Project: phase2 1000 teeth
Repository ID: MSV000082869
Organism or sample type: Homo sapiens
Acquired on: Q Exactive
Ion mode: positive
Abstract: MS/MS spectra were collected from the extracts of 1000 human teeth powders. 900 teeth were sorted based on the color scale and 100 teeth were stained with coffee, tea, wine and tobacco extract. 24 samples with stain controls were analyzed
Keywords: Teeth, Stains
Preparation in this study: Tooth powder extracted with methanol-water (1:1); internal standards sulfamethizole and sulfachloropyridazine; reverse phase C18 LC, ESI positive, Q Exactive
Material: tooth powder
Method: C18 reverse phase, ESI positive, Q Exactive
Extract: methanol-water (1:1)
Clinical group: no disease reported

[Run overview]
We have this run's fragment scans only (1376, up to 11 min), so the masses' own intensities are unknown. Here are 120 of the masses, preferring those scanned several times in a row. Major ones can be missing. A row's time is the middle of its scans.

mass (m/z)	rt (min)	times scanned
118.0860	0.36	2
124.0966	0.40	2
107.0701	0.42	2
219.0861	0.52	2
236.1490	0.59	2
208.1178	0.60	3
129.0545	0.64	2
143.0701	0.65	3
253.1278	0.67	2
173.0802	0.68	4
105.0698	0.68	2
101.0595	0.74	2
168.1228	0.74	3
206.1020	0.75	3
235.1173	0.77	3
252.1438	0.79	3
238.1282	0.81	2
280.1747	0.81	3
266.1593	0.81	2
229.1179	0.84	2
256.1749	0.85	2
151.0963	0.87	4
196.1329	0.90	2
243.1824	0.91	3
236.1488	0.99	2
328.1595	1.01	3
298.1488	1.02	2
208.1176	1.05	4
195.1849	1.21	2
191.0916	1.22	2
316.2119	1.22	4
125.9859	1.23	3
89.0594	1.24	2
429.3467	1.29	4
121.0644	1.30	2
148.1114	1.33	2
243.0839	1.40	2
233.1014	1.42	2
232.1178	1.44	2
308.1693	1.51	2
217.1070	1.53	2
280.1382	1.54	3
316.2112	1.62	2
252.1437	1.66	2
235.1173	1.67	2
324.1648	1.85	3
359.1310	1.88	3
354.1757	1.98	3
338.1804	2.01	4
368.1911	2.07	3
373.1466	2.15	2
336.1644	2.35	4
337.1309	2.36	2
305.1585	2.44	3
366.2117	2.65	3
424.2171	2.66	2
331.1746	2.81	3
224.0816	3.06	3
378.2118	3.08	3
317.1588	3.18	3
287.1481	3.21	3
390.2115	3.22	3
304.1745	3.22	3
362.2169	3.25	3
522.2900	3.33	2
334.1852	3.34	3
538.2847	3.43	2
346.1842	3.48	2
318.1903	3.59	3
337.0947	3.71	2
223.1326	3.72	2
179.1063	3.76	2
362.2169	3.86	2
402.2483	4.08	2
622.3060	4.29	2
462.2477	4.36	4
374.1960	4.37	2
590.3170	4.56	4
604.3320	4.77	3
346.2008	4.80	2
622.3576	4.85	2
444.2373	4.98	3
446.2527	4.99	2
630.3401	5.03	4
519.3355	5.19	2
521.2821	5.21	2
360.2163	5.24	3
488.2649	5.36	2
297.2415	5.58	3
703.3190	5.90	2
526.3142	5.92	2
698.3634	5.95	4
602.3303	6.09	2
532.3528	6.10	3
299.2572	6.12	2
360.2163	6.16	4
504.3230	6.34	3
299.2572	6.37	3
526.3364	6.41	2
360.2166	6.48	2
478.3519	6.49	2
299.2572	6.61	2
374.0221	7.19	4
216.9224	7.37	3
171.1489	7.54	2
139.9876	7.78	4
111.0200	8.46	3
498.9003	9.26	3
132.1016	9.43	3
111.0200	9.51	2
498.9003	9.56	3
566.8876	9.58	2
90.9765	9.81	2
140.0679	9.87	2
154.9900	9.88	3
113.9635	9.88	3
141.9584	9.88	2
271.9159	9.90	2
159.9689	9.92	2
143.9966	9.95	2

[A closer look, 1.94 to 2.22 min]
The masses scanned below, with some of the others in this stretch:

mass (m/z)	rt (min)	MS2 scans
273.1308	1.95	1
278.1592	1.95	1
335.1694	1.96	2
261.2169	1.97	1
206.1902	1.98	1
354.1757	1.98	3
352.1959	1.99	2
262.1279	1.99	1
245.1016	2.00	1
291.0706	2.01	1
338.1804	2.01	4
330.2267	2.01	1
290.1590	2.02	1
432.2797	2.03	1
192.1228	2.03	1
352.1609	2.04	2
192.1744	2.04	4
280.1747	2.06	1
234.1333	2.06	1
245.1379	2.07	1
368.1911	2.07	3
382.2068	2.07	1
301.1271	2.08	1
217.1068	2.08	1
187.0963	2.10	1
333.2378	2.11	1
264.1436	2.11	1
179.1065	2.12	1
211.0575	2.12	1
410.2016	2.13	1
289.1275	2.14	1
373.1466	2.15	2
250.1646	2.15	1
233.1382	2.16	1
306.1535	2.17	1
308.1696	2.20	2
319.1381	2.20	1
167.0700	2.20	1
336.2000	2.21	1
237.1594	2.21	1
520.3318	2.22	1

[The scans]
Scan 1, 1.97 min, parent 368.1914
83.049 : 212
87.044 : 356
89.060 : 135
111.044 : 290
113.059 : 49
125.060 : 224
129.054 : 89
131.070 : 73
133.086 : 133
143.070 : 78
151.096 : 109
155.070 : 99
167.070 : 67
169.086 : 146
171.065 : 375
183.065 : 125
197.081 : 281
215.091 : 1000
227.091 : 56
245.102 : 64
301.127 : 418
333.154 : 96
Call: Ion C15H30NO9+, likely [M+NH4]+ of C15H26O9; structure open. This scan alone may not settle the call.
Annotated peaks: m/z 333.154 C15H25O8+ loss of H2O + NH3; m/z 301.127 C14H21O7+; m/z 197.081 C10H13O4+; m/z 183.065 C9H11O4+; m/z 171.065 C8H11O4+; m/z 169.086 C9H13O3+; m/z 167.070 C9H11O3+; m/z 155.070 C8H11O3+; m/z 151.096 C6H15O4+; m/z 143.070 C7H11O3+; m/z 133.086 C6H13O3+; m/z 131.070 C6H11O3+; m/z 129.054 C6H9O3+; m/z 125.060 C7H9O2+; m/z 113.059 C6H9O2+; m/z 111.044 C6H7O2+; m/z 89.060 C4H9O2+; m/z 87.044 C4H7O2+; m/z 83.049 C5H7O+

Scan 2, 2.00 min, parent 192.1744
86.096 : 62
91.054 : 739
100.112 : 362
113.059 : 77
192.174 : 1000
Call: [M]+ of C13H22N; a weak lead is Benzyl-triethylammonium, CC[N+](CC)(CC)Cc1ccccc1 or something close to it. Class: Benzene and substituted derivatives.
Possible structures for C13H22N [M]+ (probability): Benzyl-triethylammonium, CC[N+](CC)(CC)Cc1ccccc1, p=47%; other, p=53%
Annotated peaks: m/z 192.174 C13H22N+ precursor; m/z 100.112 C6H14N+ loss of C7H8; m/z 91.054 C7H7+; m/z 86.096 C5H12N+

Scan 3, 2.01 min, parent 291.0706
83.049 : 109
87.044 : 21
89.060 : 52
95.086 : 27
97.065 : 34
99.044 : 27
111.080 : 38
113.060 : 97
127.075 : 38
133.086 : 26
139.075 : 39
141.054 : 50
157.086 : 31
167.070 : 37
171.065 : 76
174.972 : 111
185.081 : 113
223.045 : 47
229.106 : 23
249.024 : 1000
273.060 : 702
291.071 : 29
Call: Level 4: C11H15O9+.
Annotated peaks: m/z 291.071 C11H15O9+ precursor; m/z 273.060 C11H13O8+ loss of H2O; m/z 249.024 C8H9O9+ loss of C3H6; m/z 223.045 C7H11O8+ loss of C4H4O; m/z 185.081 C9H13O4+; m/z 171.065 C8H11O4+; m/z 141.054 C7H9O3+; m/z 113.060 C6H9O2+; m/z 89.060 C4H9O2+; m/z 83.049 C5H7O+

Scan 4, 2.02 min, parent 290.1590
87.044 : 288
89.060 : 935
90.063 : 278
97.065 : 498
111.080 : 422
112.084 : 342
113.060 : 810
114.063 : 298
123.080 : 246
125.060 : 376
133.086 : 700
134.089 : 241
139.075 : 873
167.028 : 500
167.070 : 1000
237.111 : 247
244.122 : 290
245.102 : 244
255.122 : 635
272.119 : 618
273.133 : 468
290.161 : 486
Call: Tentative composition C13H24NO6+.
Annotated peaks: m/z 290.161 C13H24NO6+ precursor; m/z 273.133 C13H21O6+ loss of NH3; m/z 255.122 C13H19O5+ loss of H2O + NH3; m/z 245.102 C11H17O6+ loss of C2H7N; m/z 237.111 C13H17O4+ loss of 2 H2O + NH3; m/z 139.075 C8H11O2+; m/z 133.086 C6H13O3+; m/z 125.060 C7H9O2+; m/z 123.080 C8H11O+; m/z 113.060 C6H9O2+; m/z 111.080 C7H11O+; m/z 97.065 C6H9O+; m/z 89.060 C4H9O2+; m/z 87.044 C4H7O2+

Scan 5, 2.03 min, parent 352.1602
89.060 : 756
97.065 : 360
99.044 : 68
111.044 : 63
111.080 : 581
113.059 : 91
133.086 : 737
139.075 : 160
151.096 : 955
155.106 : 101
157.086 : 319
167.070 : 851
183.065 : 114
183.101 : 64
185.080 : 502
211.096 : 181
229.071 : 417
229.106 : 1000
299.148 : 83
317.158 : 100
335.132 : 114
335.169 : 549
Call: Ranked ion formulas (unconfirmed): C14H26NO9+ 0.73. The first would be C14H22O9 as [M+NH4]+. If C14H26NO9+: assigned ions: 335.132 C14H23O9+, 229.106 C11H17O5+, 211.096 C11H15O4+, 185.080 C9H13O4+, 183.101 C10H15O3+, 183.065 C9H11O4+, 167.070 C9H11O3+, 157.086 C8H13O3+, 155.106 C9H15O2+, 151.096 C6H15O4+, 139.075 C8H11O2+, 133.086 C6H13O3+, 113.059 C6H9O2+, 111.080 C7H11O+, 111.044 C6H7O2+, 99.044 C5H7O2+, 97.065 C6H9O+, 89.060 C4H9O2+. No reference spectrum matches.

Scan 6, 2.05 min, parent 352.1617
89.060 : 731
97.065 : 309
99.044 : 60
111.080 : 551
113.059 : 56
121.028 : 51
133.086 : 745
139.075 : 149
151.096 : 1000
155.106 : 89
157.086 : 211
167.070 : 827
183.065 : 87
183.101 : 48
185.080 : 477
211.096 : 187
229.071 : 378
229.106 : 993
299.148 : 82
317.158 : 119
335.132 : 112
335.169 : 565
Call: Fragments with one fitting formula: 157.086 C8H13O3+, 155.106 C9H15O2+, 133.086 C6H13O3+, 113.059 C6H9O2+, 111.080 C7H11O+, 99.044 C5H7O2+, 97.065 C6H9O+, 89.060 C4H9O2+. Ranked ion formulas (unconfirmed): C13H27N3O6P+ 0.34. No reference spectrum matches.

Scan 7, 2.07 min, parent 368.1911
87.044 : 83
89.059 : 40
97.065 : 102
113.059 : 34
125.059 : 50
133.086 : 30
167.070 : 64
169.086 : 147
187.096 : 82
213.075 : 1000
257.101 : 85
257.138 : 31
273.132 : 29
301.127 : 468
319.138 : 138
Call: Ion formula C15H30NO9+; adduct and structure open. This scan alone may not settle the call. Much of the strong signal is not assigned to this ion.

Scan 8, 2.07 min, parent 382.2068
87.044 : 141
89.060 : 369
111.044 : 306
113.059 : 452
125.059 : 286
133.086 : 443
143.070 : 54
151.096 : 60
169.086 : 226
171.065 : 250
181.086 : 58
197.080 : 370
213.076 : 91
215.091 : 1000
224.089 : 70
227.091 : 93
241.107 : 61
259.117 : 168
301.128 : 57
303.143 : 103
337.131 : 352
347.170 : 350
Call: Mass differences fit H2O + NH3 to 347.170. Fragments with one fitting formula: 143.070 C7H11O3+, 133.086 C6H13O3+, 125.059 C7H9O2+, 113.059 C6H9O2+, 111.044 C6H7O2+, 89.060 C4H9O2+, 87.044 C4H7O2+. Ranked ion formulas (unconfirmed): C16H32NO9+ 0.30. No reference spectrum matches.

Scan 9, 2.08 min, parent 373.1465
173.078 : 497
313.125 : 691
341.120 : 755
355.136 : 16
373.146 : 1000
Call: Comes out with scan 1, and together they fit one molecule, C15H26O9, as [M+NH4]+ there and [M+Na]+ here. That would make the ion C15H26NaO9+.
Annotated peaks: m/z 373.146 C15H26NaO9+ precursor; m/z 341.120 C14H22NaO8+ loss of CH4O; m/z 313.125 C13H22NaO7+ loss of C2H4O2; m/z 173.078 C6H14NaO4+

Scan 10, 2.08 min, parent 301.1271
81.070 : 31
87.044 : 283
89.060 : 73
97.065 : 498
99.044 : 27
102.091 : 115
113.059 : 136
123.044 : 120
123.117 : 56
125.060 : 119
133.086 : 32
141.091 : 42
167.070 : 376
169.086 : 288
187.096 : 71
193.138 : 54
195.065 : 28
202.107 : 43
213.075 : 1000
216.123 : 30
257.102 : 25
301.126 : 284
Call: Tentative composition C14H21O7+.
Annotated peaks: m/z 301.126 C14H21O7+ precursor; m/z 213.075 C10H13O5+ loss of C4H8O2; m/z 187.096 C9H15O4+; m/z 169.086 C9H13O3+; m/z 167.070 C9H11O3+; m/z 141.091 C8H13O2+; m/z 125.060 C7H9O2+; m/z 123.117 C9H15+; m/z 123.044 C7H7O2+; m/z 113.059 C6H9O2+; m/z 97.065 C6H9O+; m/z 89.060 C4H9O2+; m/z 87.044 C4H7O2+

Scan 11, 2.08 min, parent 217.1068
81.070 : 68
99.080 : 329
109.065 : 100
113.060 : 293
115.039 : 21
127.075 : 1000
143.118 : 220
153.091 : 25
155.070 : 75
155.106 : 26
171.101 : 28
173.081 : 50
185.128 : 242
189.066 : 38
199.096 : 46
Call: Ion formula C10H17O5+; adduct and structure open.
Annotated peaks: m/z 199.096 C10H15O4+ loss of H2O; m/z 173.081 C8H13O4+ loss of C2H4O; m/z 155.070 C8H11O3+ loss of C2H6O2; m/z 127.075 C7H11O2+ loss of C3H6O3; m/z 113.060 C6H9O2+; m/z 109.065 C7H9O+; m/z 99.080 C6H11O+; m/z 81.070 C6H9+

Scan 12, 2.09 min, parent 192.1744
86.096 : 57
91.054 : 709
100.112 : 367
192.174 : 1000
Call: [M]+ of C13H22N; a weak lead is Benzyl-triethylammonium, CC[N+](CC)(CC)Cc1ccccc1 or something close to it. Class: Benzene and substituted derivatives.
Possible structures for C13H22N [M]+ (probability): Benzyl-triethylammonium, CC[N+](CC)(CC)Cc1ccccc1, p=47%; other, p=53%
Annotated peaks: m/z 192.174 C13H22N+ precursor; m/z 100.112 C6H14N+ loss of C7H8; m/z 91.054 C7H7+; m/z 86.096 C5H12N+

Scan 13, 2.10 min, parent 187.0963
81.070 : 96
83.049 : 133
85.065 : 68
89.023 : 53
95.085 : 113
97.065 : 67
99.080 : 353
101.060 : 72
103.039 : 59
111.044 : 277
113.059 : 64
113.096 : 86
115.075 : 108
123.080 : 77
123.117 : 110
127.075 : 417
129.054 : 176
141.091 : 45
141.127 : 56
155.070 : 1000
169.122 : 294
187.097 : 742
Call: Ion formula C9H15O4+; adduct and structure open.
Annotated peaks: m/z 187.097 C9H15O4+ precursor; m/z 155.070 C8H11O3+ loss of CH4O; m/z 141.091 C8H13O2+ loss of CH2O2; m/z 129.054 C6H9O3+ loss of C3H6O; m/z 127.075 C7H11O2+ loss of C2H4O2; m/z 123.080 C8H11O+ loss of CH2O2 + H2O; m/z 115.075 C6H11O2+ loss of C3H4O2; m/z 113.096 C7H13O+ loss of C2H2O3; m/z 113.059 C6H9O2+ loss of C3H6O2; m/z 111.044 C6H7O2+ loss of C3H8O2; m/z 103.039 C4H7O3+ loss of C5H8O; m/z 101.060 C5H9O2+ loss of C4H6O2; m/z 99.080 C6H11O+ loss of C3H4O3; m/z 97.065 C6H9O+ loss of C3H6O3; m/z 95.085 C7H11+ loss of C2H4O4; m/z 89.023 C3H5O3+ loss of C6H10O; m/z 85.065 C5H9O+; m/z 83.049 C5H7O+; m/z 81.070 C6H9+

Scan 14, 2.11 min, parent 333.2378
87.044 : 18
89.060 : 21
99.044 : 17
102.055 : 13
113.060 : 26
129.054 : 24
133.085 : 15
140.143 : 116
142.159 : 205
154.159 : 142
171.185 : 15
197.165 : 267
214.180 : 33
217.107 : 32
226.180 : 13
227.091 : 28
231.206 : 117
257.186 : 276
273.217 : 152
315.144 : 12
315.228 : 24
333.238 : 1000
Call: Ion C16H33N2O5+, likely [M+H]+ of C16H32N2O5; structure open.
Annotated peaks: m/z 333.238 C16H33N2O5+ precursor; m/z 315.228 C16H31N2O4+ loss of H2O; m/z 273.217 C14H29N2O3+ loss of C2H4O2; m/z 257.186 C13H25N2O3+ loss of C3H8O2; m/z 231.206 C12H27N2O2+; m/z 226.180 C13H24NO2+; m/z 217.107 C10H17O5+; m/z 214.180 C12H24NO2+; m/z 197.165 C11H21N2O+; m/z 171.185 C10H23N2+; m/z 154.159 C10H20N+; m/z 142.159 C9H20N+; m/z 140.143 C9H18N+; m/z 133.085 C6H13O3+; m/z 129.054 C6H9O3+; m/z 113.060 C6H9O2+; m/z 102.055 C4H8NO2+; m/z 99.044 C5H7O2+; m/z 89.060 C4H9O2+; m/z 87.044 C4H7O2+

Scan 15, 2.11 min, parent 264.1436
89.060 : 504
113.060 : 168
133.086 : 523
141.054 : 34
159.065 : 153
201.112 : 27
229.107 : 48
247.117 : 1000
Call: Ion formula C11H22NO6+; adduct and structure open.
Annotated peaks: m/z 247.117 C11H19O6+ loss of NH3; m/z 229.107 C11H17O5+ loss of H2O + NH3; m/z 159.065 C7H11O4+; m/z 133.086 C6H13O3+; m/z 113.060 C6H9O2+; m/z 89.060 C4H9O2+

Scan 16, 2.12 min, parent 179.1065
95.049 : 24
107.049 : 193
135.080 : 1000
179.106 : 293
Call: Ion formula C11H15O2+; adduct and structure open.
Possible structures for C11H14O2 [M+H]+ (probability): 3-(4-hydroxyphenyl)-3-methylbutanal, CC(C)(CC=O)c1ccc(O)cc1, p=21%; 2,4,4-trimethyl-1,3-benzodioxine, CC1Oc2ccccc2C(C)(C)O1, p=3%; other, p=76%
Annotated peaks: m/z 179.106 C11H15O2+ precursor; m/z 135.080 C9H11O+ loss of C2H4O; m/z 107.049 C7H7O+ loss of C4H8O

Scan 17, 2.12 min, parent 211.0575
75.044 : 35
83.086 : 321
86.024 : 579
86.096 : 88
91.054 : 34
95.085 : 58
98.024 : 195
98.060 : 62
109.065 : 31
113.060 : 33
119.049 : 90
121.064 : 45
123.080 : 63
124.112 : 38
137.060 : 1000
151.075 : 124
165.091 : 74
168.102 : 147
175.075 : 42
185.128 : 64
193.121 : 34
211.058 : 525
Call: Tentative composition C8H12NaO5+. This ion alone may not settle the call.
Annotated peaks: m/z 211.058 C8H12NaO5+ precursor; m/z 137.060 C8H9O2+; m/z 119.049 C8H7O+; m/z 83.086 C6H11+

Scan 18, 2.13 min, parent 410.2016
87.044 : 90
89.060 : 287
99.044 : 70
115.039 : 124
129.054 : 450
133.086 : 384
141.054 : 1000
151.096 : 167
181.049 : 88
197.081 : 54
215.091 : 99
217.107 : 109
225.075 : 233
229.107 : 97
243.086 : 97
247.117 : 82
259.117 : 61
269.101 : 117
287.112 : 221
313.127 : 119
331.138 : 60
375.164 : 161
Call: Mass differences fit H2O + NH3 to 375.164. Fragments with one fitting formula: 141.054 C7H9O3+, 133.086 C6H13O3+, 129.054 C6H9O3+, 115.039 C5H7O3+, 99.044 C5H7O2+, 89.060 C4H9O2+, 87.044 C4H7O2+. Formula: undetermined. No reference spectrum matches.

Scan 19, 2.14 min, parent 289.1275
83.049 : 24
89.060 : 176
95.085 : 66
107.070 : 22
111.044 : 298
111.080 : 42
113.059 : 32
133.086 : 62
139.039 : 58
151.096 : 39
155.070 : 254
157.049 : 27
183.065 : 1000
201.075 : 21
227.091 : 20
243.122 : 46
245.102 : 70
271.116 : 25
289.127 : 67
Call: Ion formula C13H21O7+; adduct and structure open.
Annotated peaks: m/z 289.127 C13H21O7+ precursor; m/z 245.102 C11H17O6+ loss of C2H4O; m/z 243.122 C12H19O5+ loss of CH2O2; m/z 183.065 C9H11O4+; m/z 155.070 C8H11O3+; m/z 139.039 C7H7O3+; m/z 133.086 C6H13O3+; m/z 111.080 C7H11O+; m/z 111.044 C6H7O2+; m/z 95.085 C7H11+; m/z 89.060 C4H9O2+

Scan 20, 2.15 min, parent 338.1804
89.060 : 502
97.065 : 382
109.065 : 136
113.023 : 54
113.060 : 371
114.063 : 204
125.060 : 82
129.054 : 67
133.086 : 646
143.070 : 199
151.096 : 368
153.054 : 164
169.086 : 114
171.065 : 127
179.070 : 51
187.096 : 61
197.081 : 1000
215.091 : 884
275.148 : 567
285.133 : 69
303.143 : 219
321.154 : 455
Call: Ion C14H28NO8+, likely [M+NH4]+ of C14H24O8; structure open.
Annotated peaks: m/z 321.154 C14H25O8+ loss of NH3; m/z 303.143 C14H23O7+ loss of H2O + NH3; m/z 285.133 C14H21O6+ loss of 2 H2O + NH3; m/z 275.148 C13H23O6+ loss of CH5NO2; m/z 187.096 C9H15O4+; m/z 179.070 C10H11O3+; m/z 171.065 C8H11O4+; m/z 169.086 C9H13O3+; m/z 153.054 C8H9O3+; m/z 151.096 C6H15O4+; m/z 143.070 C7H11O3+; m/z 133.086 C6H13O3+; m/z 129.054 C6H9O3+; m/z 125.060 C7H9O2+; m/z 113.060 C6H9O2+; m/z 113.023 C5H5O3+; m/z 109.065 C7H9O+; m/z 97.065 C6H9O+; m/z 89.060 C4H9O2+

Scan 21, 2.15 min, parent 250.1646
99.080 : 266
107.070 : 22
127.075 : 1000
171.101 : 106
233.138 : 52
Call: Ion formula C11H24NO5+; adduct and structure open.
Annotated peaks: m/z 233.138 C11H21O5+ loss of NH3; m/z 171.101 C9H15O3+; m/z 127.075 C7H11O2+; m/z 99.080 C6H11O+

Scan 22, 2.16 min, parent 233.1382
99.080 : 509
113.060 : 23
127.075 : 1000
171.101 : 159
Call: Ion C11H21O5+, likely [M+H]+ of C11H20O5; structure open.
Possible structures for C11H20O5 [M+H]+ (probability): 2-(2-hydroxyethoxy)ethyl 6-oxoheptanoate, CC(=O)CCCCC(=O)OCCOCCO, p=45%; other, p=55%
Annotated peaks: m/z 171.101 C9H15O3+ loss of C2H6O2; m/z 127.075 C7H11O2+; m/z 99.080 C6H11O+

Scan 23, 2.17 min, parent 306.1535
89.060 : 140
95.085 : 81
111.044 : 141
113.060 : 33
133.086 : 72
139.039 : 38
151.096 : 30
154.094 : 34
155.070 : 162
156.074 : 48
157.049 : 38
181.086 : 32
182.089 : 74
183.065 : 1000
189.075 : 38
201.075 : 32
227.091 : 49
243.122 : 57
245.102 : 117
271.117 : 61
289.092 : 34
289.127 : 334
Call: Tentative composition C13H24NO7+. This ion alone may not settle the call. Much of the strong signal is not assigned to this ion.

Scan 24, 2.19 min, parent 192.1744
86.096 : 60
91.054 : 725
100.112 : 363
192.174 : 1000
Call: [M]+ of C13H22N; a weak lead is Benzyl-triethylammonium, CC[N+](CC)(CC)Cc1ccccc1 or something close to it. Class: Benzene and substituted derivatives.
Possible structures for C13H22N [M]+ (probability): Benzyl-triethylammonium, CC[N+](CC)(CC)Cc1ccccc1, p=47%; other, p=53%
Annotated peaks: m/z 192.174 C13H22N+ precursor; m/z 100.112 C6H14N+ loss of C7H8; m/z 91.054 C7H7+; m/z 86.096 C5H12N+

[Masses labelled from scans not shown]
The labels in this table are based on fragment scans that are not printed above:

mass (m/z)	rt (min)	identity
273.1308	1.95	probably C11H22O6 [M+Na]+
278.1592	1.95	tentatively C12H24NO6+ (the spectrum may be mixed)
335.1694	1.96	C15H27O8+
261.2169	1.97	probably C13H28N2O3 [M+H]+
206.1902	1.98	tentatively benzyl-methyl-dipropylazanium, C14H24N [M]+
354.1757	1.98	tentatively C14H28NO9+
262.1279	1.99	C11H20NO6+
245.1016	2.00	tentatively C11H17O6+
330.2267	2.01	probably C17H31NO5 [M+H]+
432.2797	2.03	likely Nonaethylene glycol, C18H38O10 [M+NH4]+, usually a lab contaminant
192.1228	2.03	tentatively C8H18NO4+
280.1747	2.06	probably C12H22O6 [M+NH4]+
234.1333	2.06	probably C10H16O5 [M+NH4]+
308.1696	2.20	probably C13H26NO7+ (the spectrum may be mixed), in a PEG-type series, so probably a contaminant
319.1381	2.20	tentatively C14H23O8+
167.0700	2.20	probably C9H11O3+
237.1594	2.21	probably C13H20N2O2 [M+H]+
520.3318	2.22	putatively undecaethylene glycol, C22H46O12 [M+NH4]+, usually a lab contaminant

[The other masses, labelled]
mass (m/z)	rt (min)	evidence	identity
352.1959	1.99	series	likely a PEG-type polymer or detergent, in a series with steps of C2H4O
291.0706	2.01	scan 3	C11H15O9+
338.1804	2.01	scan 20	probably C14H24O8 [M+NH4]+
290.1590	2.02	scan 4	tentatively C13H24NO6+
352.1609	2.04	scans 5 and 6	unknown
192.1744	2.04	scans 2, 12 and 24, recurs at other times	tentatively Benzyl-triethylammonium or an isomer, C13H22N [M]+, usually a lab contaminant (perhaps background, or a peak's tail)
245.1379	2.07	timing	probably [M+H-H2O]+ of the molecule that gives 280.1747 (C12H22O6)
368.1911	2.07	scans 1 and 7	probably C15H26O9 [M+NH4]+
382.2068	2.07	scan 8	unknown
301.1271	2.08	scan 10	tentatively C14H21O7+
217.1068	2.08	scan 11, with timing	probably [M+H]+ of the molecule that gives 234.1333 (C10H16O5)
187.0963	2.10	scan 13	C9H15O4+
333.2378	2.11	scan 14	probably C16H32N2O5 [M+H]+
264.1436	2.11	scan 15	C11H22NO6+, in a PEG-type series, so probably a contaminant
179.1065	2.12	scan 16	C11H15O2+
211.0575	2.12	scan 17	tentatively C8H12NaO5+
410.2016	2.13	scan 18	unknown
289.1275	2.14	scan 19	C13H21O7+
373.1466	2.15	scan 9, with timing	probably [M+Na]+ of the molecule that gives 368.1911 (C15H26O9)
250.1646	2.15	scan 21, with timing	probably [M+NH4]+ of the molecule that gives 233.1382 (C11H20O5)
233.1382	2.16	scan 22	probably C11H20O5 [M+H]+
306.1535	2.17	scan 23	tentatively C13H24NO7+ (the spectrum may be mixed)
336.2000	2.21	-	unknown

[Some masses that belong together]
- At 2.06 min, 2 masses probably come from one molecule, C12H22O6: 280.1747 [M+NH4]+ and 245.1379 [M+H-H2O]+.
- At 2.06 min, 2 masses probably come from one molecule, C10H16O5: 234.1333 [M+NH4]+ and 217.1068 [M+H]+.
- At 2.07 min, 2 masses probably come from one molecule, C15H26O9: 368.1911 [M+NH4]+ and 373.1466 [M+Na]+.
- At 2.16 min, 2 masses probably come from one molecule, C11H20O5: 233.1382 [M+H]+ and 250.1646 [M+NH4]+.